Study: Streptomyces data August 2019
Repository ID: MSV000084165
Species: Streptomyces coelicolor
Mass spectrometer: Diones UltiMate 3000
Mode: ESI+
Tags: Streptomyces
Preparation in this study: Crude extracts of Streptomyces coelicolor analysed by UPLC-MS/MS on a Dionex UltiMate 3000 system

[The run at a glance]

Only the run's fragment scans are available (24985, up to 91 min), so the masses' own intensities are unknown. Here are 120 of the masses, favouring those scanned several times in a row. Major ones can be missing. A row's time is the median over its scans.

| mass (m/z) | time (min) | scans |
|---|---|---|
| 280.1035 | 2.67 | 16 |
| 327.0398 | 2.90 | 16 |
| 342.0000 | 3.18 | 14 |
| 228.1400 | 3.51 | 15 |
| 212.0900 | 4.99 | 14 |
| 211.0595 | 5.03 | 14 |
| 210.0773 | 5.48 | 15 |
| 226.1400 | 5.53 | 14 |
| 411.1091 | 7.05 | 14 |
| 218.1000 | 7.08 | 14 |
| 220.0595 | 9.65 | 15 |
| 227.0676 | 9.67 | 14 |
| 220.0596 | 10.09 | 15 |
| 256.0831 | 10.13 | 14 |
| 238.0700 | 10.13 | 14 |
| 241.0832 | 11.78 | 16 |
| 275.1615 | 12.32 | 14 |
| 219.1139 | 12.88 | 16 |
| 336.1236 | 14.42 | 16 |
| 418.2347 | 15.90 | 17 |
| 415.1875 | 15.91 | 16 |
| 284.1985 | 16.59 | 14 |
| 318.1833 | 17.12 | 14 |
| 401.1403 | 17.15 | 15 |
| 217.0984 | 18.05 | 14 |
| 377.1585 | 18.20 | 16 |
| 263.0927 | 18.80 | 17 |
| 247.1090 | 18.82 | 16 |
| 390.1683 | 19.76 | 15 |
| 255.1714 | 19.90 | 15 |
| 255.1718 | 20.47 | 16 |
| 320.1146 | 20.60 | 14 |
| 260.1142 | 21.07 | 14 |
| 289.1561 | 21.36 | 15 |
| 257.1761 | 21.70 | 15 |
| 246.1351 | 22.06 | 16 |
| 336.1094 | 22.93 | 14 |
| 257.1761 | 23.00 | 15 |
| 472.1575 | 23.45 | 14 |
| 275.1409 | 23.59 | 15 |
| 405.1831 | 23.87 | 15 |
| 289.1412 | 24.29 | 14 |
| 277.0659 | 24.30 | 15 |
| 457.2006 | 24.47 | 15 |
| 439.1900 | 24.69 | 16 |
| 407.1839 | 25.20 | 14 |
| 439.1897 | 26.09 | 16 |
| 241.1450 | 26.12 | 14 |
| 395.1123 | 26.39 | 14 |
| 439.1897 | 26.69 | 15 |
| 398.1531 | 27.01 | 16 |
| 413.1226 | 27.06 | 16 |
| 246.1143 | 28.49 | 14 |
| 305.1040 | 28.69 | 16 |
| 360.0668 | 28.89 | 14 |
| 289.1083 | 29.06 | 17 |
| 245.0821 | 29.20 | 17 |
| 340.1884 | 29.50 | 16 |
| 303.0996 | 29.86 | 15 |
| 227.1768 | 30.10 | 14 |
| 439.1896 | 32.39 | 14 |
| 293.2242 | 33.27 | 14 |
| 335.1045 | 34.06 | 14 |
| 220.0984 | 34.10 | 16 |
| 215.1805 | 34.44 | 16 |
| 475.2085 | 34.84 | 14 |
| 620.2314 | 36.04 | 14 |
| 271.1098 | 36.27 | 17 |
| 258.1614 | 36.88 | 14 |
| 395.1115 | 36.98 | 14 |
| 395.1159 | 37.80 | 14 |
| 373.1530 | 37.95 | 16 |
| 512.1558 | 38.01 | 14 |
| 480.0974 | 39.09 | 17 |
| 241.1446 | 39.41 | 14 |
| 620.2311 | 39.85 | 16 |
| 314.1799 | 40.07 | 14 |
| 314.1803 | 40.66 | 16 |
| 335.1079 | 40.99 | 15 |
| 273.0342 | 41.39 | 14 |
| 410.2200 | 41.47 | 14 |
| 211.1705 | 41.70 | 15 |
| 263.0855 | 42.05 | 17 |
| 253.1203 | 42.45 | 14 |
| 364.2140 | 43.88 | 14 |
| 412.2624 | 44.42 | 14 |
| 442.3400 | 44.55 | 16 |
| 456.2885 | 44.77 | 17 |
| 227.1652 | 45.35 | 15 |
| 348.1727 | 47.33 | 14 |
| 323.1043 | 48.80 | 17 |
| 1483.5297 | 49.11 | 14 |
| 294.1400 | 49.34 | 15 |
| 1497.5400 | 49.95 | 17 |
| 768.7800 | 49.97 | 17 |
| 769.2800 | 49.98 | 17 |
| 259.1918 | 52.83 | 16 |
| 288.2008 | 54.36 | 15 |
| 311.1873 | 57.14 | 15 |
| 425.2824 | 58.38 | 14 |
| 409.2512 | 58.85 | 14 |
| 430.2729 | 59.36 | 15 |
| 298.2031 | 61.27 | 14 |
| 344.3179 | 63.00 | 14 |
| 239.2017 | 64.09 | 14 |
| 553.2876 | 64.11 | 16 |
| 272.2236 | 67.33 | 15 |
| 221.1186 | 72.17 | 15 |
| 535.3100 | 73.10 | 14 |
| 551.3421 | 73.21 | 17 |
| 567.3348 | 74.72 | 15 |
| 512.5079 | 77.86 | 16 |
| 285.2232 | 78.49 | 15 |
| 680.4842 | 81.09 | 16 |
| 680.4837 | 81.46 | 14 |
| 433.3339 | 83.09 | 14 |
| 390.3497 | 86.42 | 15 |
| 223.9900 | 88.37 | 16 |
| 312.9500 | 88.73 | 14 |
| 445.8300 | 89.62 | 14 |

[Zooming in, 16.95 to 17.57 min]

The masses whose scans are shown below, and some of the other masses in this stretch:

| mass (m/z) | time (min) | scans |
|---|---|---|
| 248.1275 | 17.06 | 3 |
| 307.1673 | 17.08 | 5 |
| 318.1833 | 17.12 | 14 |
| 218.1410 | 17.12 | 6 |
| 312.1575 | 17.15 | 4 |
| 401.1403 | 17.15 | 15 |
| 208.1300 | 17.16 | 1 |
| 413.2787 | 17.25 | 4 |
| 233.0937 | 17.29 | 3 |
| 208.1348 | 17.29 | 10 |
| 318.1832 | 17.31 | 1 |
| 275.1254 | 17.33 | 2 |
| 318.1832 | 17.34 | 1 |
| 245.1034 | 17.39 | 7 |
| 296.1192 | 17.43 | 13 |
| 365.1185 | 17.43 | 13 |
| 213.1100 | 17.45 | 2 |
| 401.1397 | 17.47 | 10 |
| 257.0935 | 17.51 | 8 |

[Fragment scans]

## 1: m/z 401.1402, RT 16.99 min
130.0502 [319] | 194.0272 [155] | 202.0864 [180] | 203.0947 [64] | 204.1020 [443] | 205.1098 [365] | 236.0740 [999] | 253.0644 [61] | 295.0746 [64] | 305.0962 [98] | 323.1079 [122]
Small ions: 130.0502 C5H8NO3+. Tentative formulas, best first: C17H25N2O7S+ 0.22. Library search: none.

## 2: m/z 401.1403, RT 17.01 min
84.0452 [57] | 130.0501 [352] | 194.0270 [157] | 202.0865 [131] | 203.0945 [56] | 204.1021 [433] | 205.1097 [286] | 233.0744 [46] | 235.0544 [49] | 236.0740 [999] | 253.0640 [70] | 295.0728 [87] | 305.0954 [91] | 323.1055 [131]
Small ions: 130.0501 C5H8NO3+, 84.0452 C4H6NO+. Tentative formulas, best first: C17H25N2O7S+ 0.21. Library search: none.

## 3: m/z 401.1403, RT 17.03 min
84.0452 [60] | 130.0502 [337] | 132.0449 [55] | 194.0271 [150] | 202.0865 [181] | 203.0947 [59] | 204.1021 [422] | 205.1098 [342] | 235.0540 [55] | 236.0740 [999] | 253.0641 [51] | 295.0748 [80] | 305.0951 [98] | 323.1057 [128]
Small ions: 130.0502 C5H8NO3+, 84.0452 C4H6NO+. Tentative formulas, best first: C17H25N2O7S+ 0.22. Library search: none.

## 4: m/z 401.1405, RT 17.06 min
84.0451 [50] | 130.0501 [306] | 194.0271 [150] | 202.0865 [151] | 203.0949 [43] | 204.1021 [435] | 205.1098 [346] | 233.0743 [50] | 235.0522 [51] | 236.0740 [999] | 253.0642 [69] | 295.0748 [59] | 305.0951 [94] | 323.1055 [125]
Small ions: 130.0501 C5H8NO3+, 84.0451 C4H6NO+. Tentative formulas, best first: C17H25N2O7S+ 0.22. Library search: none.

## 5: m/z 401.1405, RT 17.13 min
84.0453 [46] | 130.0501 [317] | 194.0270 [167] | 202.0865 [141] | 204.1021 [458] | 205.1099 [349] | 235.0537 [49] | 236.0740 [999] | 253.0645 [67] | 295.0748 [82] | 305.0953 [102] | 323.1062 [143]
Small ions: 130.0501 C5H8NO3+. Tentative formulas, best first: C17H25N2O7S+ 0.13. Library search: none.

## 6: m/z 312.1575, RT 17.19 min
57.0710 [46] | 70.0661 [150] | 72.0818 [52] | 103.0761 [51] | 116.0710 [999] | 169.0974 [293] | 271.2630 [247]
Ion C14H22N3O5+, likely [M+H]+ of C14H21N3O5; structure open.
Peak assignments:
  169.0974 C8H13N2O2+
  116.0710 C5H10NO2+
  103.0761 C5H11O2+
  72.0818 C4H10N+
  70.0661 C4H8N+
  57.0710 C4H9+

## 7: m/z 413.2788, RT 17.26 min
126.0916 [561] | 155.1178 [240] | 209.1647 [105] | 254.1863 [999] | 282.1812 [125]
Ion C20H37N4O5+, likely [M+H]+ of C20H36N4O5; structure open.
Peak assignments:
  282.1812 C14H24N3O3+
  254.1863 C13H24N3O2+
  209.1647 C12H21N2O+
  155.1178 C8H15N2O+
  126.0916 C7H12NO+

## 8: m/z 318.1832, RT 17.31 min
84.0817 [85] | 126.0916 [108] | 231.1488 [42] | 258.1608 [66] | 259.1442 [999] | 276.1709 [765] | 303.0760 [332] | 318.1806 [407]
Ion C17H24N3O3+, likely [M+H]+ of C17H23N3O3; structure open.
Peak assignments:
  318.1806 C17H24N3O3+ (precursor)
  276.1709 C15H22N3O2+ (C2H2O lost)
  259.1442 C15H19N2O2+ (C2H5NO lost)
  258.1608 C15H20N3O+ (C2H4O2 lost)
  231.1488 C14H19N2O+ (C3H5NO2 lost)
  126.0916 C7H12NO+
  84.0817 C5H10N+
Candidates for C17H23N3O3 [M+H]+, with the chance of each:
  CC(=O)NCCCCC1NC(=O)C(Cc2ccccc2)NC1=O (in silico) (19%)
  something else (81%)

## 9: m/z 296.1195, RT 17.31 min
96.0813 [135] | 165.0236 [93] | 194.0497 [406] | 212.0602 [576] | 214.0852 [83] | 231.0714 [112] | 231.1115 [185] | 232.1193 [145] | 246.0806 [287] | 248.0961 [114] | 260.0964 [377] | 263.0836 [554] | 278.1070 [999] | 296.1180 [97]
Best ion formula, uncertain: C12H18N5O2S+.
Peak assignments:
  296.1180 C12H18N5O2S+ (precursor)
  278.1070 C12H16N5OS+ (H2O lost)
  263.0836 C11H13N5OS+•
  260.0964 C12H14N5S+ (2 H2O lost)
  248.0961 C11H14N5S+ (CH4O2 lost)
  246.0806 C11H12N5S+
  232.1193 C11H14N5O+ (CH4OS lost)
  231.1115 C11H13N5O+•
  231.0714 C11H11N4S+
  212.0602 C7H10N5OS+ (C5H8O lost)
  194.0497 C7H8N5S+
  165.0236 C6H5N4S+
  96.0813 C6H10N+

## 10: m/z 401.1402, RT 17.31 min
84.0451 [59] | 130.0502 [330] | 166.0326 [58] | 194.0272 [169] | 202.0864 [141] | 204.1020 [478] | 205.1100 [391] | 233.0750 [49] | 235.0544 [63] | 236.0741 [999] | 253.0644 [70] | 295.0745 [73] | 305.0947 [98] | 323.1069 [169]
Small ions: 130.0502 C5H8NO3+, 84.0451 C4H6NO+. Tentative formulas, best first: C17H25N2O7S+ 0.23. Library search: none.

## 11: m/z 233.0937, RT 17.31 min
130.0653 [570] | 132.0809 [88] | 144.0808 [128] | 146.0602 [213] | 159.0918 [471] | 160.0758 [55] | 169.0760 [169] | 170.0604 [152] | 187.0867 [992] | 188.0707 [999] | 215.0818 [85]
Tentatively O=CNC(Cc1c[nH]c2ccccc12)C(=O)O (C12H12N2O3, [M+H]+). Class: Carboxylic acids and derivatives.
Peak assignments:
  215.0818 C12H11N2O2+ (H2O lost)
  188.0707 C11H10NO2+ (CH3NO lost)
  187.0867 C11H11N2O+ (CH2O2 lost)
  170.0604 C11H8NO+ (CH5NO2 lost)
  169.0760 C11H9N2+ (CH2O2 + H2O lost)
  160.0758 C10H10NO+ (C2H3NO2 lost)
  159.0918 C10H11N2+ (C2H2O3 lost)
  146.0602 C9H8NO+ (C3H5NO2 lost)
  144.0808 C10H10N+ (C2H3NO3 lost)
  132.0809 C9H10N+
  130.0653 C9H8N+
Candidates for C12H12N2O3 [M+H]+, with the chance of each:
  O=CNC(Cc1c[nH]c2ccccc12)C(=O)O (54%)
  something else (46%)

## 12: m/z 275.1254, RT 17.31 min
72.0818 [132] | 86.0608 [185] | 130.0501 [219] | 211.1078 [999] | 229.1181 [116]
Ion C11H19N2O6+, likely [M+H]+ of C11H18N2O6; structure open. Class: Carboxylic acids and derivatives.
Peak assignments:
  229.1181 C10H17N2O4+ (CH2O2 lost)
  211.1078 C10H15N2O3+ (CH2O2 + H2O lost)
  130.0501 C5H8NO3+
  86.0608 C4H8NO+
  72.0818 C4H10N+

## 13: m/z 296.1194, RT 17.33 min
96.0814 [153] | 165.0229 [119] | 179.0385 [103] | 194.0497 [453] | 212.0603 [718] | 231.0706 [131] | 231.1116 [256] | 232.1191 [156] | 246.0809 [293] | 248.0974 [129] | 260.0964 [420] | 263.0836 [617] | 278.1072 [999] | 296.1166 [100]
Best ion formula, uncertain: C12H18N5O2S+.
Peak assignments:
  296.1166 C12H18N5O2S+ (precursor)
  278.1072 C12H16N5OS+ (H2O lost)
  263.0836 C11H13N5OS+•
  260.0964 C12H14N5S+ (2 H2O lost)
  248.0974 C11H14N5S+ (CH4O2 lost)
  246.0809 C11H12N5S+
  232.1191 C11H14N5O+ (CH4OS lost)
  231.1116 C11H13N5O+•
  231.0706 C11H11N4S+
  212.0603 C7H10N5OS+ (C5H8O lost)
  194.0497 C7H8N5S+
  179.0385 C7H7N4S+
  165.0229 C6H5N4S+
  96.0814 C6H10N+

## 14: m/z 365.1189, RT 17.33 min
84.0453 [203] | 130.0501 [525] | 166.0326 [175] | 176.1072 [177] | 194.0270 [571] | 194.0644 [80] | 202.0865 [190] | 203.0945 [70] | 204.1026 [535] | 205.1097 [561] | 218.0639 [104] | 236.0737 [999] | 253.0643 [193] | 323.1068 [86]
Best ion formula, uncertain: C17H21N2O5S+.
Peak assignments:
  323.1068 C15H19N2O4S+ (C2H2O lost)
  253.0643 C11H13N2O3S+
  236.0737 C12H14NO2S+
  218.0639 C12H12NOS+
  205.1097 C12H15NO2+•
  204.1026 C12H14NO2+
  202.0865 C12H12NO2+
  194.0644 C10H12NOS+
  194.0270 C9H8NO2S+
  176.1072 C11H14NO+
  166.0326 C8H8NOS+
  130.0501 C5H8NO3+
  84.0453 C4H6NO+

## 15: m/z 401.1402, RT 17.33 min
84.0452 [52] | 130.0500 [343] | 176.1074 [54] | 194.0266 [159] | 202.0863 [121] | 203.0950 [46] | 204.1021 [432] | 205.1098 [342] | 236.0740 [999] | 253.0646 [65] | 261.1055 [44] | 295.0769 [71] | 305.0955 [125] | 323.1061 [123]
Small ions: 130.0500 C5H8NO3+, 84.0452 C4H6NO+. Tentative formulas, best first: C17H25N2O7S+ 0.22. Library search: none.

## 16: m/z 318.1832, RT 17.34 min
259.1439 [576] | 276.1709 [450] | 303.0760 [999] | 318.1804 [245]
Ion C17H24N3O3+, likely [M+H]+ of C17H23N3O3; structure open.
Peak assignments:
  318.1804 C17H24N3O3+ (precursor)
  276.1709 C15H22N3O2+ (C2H2O lost)
  259.1439 C15H19N2O2+ (C2H5NO lost)
Candidates for C17H23N3O3 [M+H]+, with the chance of each:
  CC(=O)NCCCCC1NC(=O)C(Cc2ccccc2)NC1=O (in silico) (19%)
  something else (81%)

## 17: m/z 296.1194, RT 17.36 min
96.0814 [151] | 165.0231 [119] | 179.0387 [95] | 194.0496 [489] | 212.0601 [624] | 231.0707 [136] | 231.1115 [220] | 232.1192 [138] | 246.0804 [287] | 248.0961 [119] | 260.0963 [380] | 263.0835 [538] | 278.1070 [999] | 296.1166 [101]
Best ion formula, uncertain: C12H18N5O2S+.
Peak assignments:
  296.1166 C12H18N5O2S+ (precursor)
  278.1070 C12H16N5OS+ (H2O lost)
  263.0835 C11H13N5OS+•
  260.0963 C12H14N5S+ (2 H2O lost)
  248.0961 C11H14N5S+ (CH4O2 lost)
  246.0804 C11H12N5S+
  232.1192 C11H14N5O+ (CH4OS lost)
  231.1115 C11H13N5O+•
  231.0707 C11H11N4S+
  212.0601 C7H10N5OS+ (C5H8O lost)
  194.0496 C7H8N5S+
  179.0387 C7H7N4S+
  165.0231 C6H5N4S+
  96.0814 C6H10N+

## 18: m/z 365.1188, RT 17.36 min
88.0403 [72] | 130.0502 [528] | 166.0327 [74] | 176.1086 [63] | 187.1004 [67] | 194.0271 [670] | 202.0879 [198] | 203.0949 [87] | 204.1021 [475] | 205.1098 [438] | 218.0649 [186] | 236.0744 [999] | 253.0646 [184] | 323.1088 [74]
Best ion formula, uncertain: C17H21N2O5S+.
Peak assignments:
  323.1088 C15H19N2O4S+ (C2H2O lost)
  253.0646 C11H13N2O3S+
  236.0744 C12H14NO2S+
  218.0649 C12H12NOS+
  205.1098 C12H15NO2+•
  204.1021 C12H14NO2+
  202.0879 C12H12NO2+
  194.0271 C9H8NO2S+
  166.0327 C8H8NOS+
  130.0502 C5H8NO3+
  88.0403 C3H6NO2+

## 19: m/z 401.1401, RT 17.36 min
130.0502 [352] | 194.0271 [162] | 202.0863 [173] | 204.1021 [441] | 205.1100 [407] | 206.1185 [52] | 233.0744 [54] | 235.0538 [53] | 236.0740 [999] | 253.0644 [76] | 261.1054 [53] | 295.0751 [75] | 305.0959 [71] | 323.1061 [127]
Small ions: 130.0502 C5H8NO3+. Tentative formulas, best first: C17H25N2O7S+ 0.23. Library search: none.

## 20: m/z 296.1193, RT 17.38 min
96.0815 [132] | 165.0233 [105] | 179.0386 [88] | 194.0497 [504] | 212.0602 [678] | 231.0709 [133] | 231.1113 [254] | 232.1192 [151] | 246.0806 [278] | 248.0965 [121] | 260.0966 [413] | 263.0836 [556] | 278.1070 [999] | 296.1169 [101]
Best ion formula, uncertain: C12H18N5O2S+.
Peak assignments:
  296.1169 C12H18N5O2S+ (precursor)
  278.1070 C12H16N5OS+ (H2O lost)
  263.0836 C11H13N5OS+•
  260.0966 C12H14N5S+ (2 H2O lost)
  248.0965 C11H14N5S+ (CH4O2 lost)
  246.0806 C11H12N5S+
  232.1192 C11H14N5O+ (CH4OS lost)
  231.1113 C11H13N5O+•
  231.0709 C11H11N4S+
  212.0602 C7H10N5OS+ (C5H8O lost)
  194.0497 C7H8N5S+
  179.0386 C7H7N4S+
  165.0233 C6H5N4S+
  96.0815 C6H10N+

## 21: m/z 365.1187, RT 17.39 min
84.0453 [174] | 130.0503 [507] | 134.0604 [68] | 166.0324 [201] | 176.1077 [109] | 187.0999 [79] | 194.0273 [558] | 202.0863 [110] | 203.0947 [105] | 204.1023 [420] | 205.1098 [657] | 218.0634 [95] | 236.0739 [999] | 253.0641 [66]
Best ion formula, uncertain: C17H21N2O5S+.
Peak assignments:
  253.0641 C11H13N2O3S+
  236.0739 C12H14NO2S+
  218.0634 C12H12NOS+
  205.1098 C12H15NO2+•
  204.1023 C12H14NO2+
  203.0947 C12H13NO2+•
  202.0863 C12H12NO2+
  194.0273 C9H8NO2S+
  176.1077 C11H14NO+
  166.0324 C8H8NOS+
  134.0604 C8H8NO+
  130.0503 C5H8NO3+
  84.0453 C4H6NO+

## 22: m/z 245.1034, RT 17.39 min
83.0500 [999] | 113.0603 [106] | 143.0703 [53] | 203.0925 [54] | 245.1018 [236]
The ion is C11H17O6+.
Peak assignments:
  245.1018 C11H17O6+ (precursor)
  203.0925 C9H15O5+ (C2H2O lost)
  143.0703 C7H11O3+
  113.0603 C6H9O2+
  83.0500 C5H7O+

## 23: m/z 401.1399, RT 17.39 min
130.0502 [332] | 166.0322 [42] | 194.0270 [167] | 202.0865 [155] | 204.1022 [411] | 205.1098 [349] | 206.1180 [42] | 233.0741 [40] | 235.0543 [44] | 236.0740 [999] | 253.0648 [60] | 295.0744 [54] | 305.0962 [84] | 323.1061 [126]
Small ions: 130.0502 C5H8NO3+. Tentative formulas, best first: C17H25N2O7S+ 0.23. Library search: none.

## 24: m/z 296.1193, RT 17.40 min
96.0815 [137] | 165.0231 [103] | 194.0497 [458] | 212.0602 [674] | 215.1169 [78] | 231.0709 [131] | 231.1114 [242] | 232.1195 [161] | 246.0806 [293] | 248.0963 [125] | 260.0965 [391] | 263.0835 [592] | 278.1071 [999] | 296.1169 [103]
Best ion formula, uncertain: C12H18N5O2S+.
Peak assignments:
  296.1169 C12H18N5O2S+ (precursor)
  278.1071 C12H16N5OS+ (H2O lost)
  263.0835 C11H13N5OS+•
  260.0965 C12H14N5S+ (2 H2O lost)
  248.0963 C11H14N5S+ (CH4O2 lost)
  246.0806 C11H12N5S+
  232.1195 C11H14N5O+ (CH4OS lost)
  231.1114 C11H13N5O+•
  231.0709 C11H11N4S+
  212.0602 C7H10N5OS+ (C5H8O lost)
  194.0497 C7H8N5S+
  165.0231 C6H5N4S+
  96.0815 C6H10N+

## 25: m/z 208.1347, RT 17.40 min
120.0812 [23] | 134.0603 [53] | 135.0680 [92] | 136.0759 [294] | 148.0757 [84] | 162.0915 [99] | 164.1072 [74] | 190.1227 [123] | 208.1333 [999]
The ion is C12H18NO2+.
Peak assignments:
  208.1333 C12H18NO2+ (precursor)
  190.1227 C12H16NO+ (H2O lost)
  164.1072 C10H14NO+ (C2H4O lost)
  162.0915 C10H12NO+ (C2H6O lost)
  148.0757 C9H10NO+ (C3H8O lost)
  136.0759 C8H10NO+ (C4H8O lost)
  135.0680 C8H9NO+•
  134.0603 C8H8NO+ (C4H10O lost)
  120.0812 C8H10N+ (C4H8O2 lost)

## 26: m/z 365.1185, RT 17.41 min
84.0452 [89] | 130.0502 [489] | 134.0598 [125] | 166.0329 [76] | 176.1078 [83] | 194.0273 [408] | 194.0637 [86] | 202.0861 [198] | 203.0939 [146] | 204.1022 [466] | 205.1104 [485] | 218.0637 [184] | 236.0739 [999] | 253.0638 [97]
Best ion formula, uncertain: C17H21N2O5S+.
Peak assignments:
  253.0638 C11H13N2O3S+
  236.0739 C12H14NO2S+
  218.0637 C12H12NOS+
  205.1104 C12H15NO2+•
  204.1022 C12H14NO2+
  203.0939 C12H13NO2+•
  202.0861 C12H12NO2+
  194.0637 C10H12NOS+
  194.0273 C9H8NO2S+
  176.1078 C11H14NO+
  166.0329 C8H8NOS+
  134.0598 C8H8NO+
  130.0502 C5H8NO3+
  84.0452 C4H6NO+

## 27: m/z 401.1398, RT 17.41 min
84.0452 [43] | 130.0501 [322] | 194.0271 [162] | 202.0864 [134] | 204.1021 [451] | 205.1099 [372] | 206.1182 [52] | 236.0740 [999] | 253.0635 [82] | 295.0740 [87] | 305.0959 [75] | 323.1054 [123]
Small ions: 130.0501 C5H8NO3+. Tentative formulas, best first: C17H25N2O7S+ 0.22. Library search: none.

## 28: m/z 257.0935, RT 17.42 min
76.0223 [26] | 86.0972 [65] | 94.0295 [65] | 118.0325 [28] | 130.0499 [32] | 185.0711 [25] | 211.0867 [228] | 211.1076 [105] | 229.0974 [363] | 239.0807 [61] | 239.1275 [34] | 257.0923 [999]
Ion C14H13N2O3+, likely [M+H]+ of C14H12N2O3; structure open.
Peak assignments:
  257.0923 C14H13N2O3+ (precursor)
  229.0974 C13H13N2O2+ (CO lost)
  211.0867 C13H11N2O+ (CH2O2 lost)
  185.0711 C11H9N2O+ (C3H4O2 lost)
  130.0499 C5H8NO3+
  94.0295 C5H4NO+
Candidates for C14H12N2O3 [M+H]+, with the chance of each:
  dichotomine A, CC(O)c1nc(C(=O)O)cc2c1[nH]c1ccccc12 (18%)
  something else (82%)

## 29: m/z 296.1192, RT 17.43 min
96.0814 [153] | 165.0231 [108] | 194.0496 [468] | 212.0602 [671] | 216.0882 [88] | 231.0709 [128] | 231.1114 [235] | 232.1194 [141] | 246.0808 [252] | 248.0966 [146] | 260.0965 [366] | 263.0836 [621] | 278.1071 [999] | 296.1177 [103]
Best ion formula, uncertain: C12H18N5O2S+.
Peak assignments:
  296.1177 C12H18N5O2S+ (precursor)
  278.1071 C12H16N5OS+ (H2O lost)
  263.0836 C11H13N5OS+•
  260.0965 C12H14N5S+ (2 H2O lost)
  248.0966 C11H14N5S+ (CH4O2 lost)
  246.0808 C11H12N5S+
  232.1194 C11H14N5O+ (CH4OS lost)
  231.1114 C11H13N5O+•
  231.0709 C11H11N4S+
  216.0882 C10H10N5O+
  212.0602 C7H10N5OS+ (C5H8O lost)
  194.0496 C7H8N5S+
  165.0231 C6H5N4S+
  96.0814 C6H10N+

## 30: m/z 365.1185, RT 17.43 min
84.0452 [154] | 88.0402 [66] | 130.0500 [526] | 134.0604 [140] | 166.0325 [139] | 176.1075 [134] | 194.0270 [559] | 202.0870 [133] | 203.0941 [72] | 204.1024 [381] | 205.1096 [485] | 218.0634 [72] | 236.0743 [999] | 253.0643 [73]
Best ion formula, uncertain: C17H21N2O5S+.
Peak assignments:
  253.0643 C11H13N2O3S+
  236.0743 C12H14NO2S+
  218.0634 C12H12NOS+
  205.1096 C12H15NO2+•
  204.1024 C12H14NO2+
  202.0870 C12H12NO2+
  194.0270 C9H8NO2S+
  176.1075 C11H14NO+
  166.0325 C8H8NOS+
  134.0604 C8H8NO+
  130.0500 C5H8NO3+
  88.0402 C3H6NO2+
  84.0452 C4H6NO+

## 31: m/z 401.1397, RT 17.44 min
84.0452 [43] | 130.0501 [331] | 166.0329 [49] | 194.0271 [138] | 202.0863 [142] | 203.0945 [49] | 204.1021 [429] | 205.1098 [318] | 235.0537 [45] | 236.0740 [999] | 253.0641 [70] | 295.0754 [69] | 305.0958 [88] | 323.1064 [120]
Small ions: 130.0501 C5H8NO3+. Tentative formulas, best first: C17H25N2O7S+ 0.23. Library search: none.

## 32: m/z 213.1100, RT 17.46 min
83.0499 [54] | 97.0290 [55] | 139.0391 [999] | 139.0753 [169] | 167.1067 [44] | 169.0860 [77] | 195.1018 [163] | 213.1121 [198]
No confident formula. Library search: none.

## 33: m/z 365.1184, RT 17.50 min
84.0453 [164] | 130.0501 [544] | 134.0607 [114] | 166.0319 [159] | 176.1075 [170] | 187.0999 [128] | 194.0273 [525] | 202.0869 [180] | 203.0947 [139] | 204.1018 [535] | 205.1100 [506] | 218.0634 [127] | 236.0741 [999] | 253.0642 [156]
Best ion formula, uncertain: C17H21N2O5S+.
Peak assignments:
  253.0642 C11H13N2O3S+
  236.0741 C12H14NO2S+
  218.0634 C12H12NOS+
  205.1100 C12H15NO2+•
  204.1018 C12H14NO2+
  203.0947 C12H13NO2+•
  202.0869 C12H12NO2+
  194.0273 C9H8NO2S+
  187.0999 C12H13NO+•
  176.1075 C11H14NO+
  166.0319 C8H8NOS+
  134.0607 C8H8NO+
  130.0501 C5H8NO3+
  84.0453 C4H6NO+

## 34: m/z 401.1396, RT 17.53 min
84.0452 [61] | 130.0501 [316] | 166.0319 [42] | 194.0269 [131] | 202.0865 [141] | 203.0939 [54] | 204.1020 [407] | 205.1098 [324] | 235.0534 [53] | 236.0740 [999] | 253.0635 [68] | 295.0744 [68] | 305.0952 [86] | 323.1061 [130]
Small ions: 130.0501 C5H8NO3+, 84.0452 C4H6NO+. Tentative formulas, best first: C17H25N2O7S+ 0.23. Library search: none.

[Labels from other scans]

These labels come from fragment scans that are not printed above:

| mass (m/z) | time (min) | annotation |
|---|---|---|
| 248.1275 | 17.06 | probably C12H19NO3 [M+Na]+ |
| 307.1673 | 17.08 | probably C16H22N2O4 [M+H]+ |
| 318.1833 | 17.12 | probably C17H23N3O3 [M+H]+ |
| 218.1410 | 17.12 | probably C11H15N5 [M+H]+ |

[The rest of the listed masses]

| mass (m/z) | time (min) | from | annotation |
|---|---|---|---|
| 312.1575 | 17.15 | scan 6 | probably C14H21N3O5 [M+H]+ |
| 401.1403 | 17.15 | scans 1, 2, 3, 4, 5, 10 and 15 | not assigned |
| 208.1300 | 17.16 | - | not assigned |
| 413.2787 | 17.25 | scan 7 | probably C20H36N4O5 [M+H]+ |
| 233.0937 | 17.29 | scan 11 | tentatively O=CNC(Cc1c[nH]c2ccccc12)C(=O)O, C12H12N2O3 [M+H]+ |
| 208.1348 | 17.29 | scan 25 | C12H18NO2+ |
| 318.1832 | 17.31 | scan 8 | probably C17H23N3O3 [M+H]+ |
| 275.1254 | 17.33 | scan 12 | probably C11H18N2O6 [M+H]+ |
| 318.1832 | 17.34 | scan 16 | probably C17H23N3O3 [M+H]+ |
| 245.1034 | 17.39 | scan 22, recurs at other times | C11H17O6+ (perhaps background, or a peak's tail) |
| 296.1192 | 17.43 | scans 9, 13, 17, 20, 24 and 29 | tentatively C12H18N5O2S+ |
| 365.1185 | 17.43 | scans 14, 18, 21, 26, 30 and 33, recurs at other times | tentatively C17H21N2O5S+ (perhaps background, or a peak's tail) |
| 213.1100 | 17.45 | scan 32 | not assigned |
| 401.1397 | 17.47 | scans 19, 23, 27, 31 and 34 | not assigned |
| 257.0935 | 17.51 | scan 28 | probably C14H12N2O3 [M+H]+ |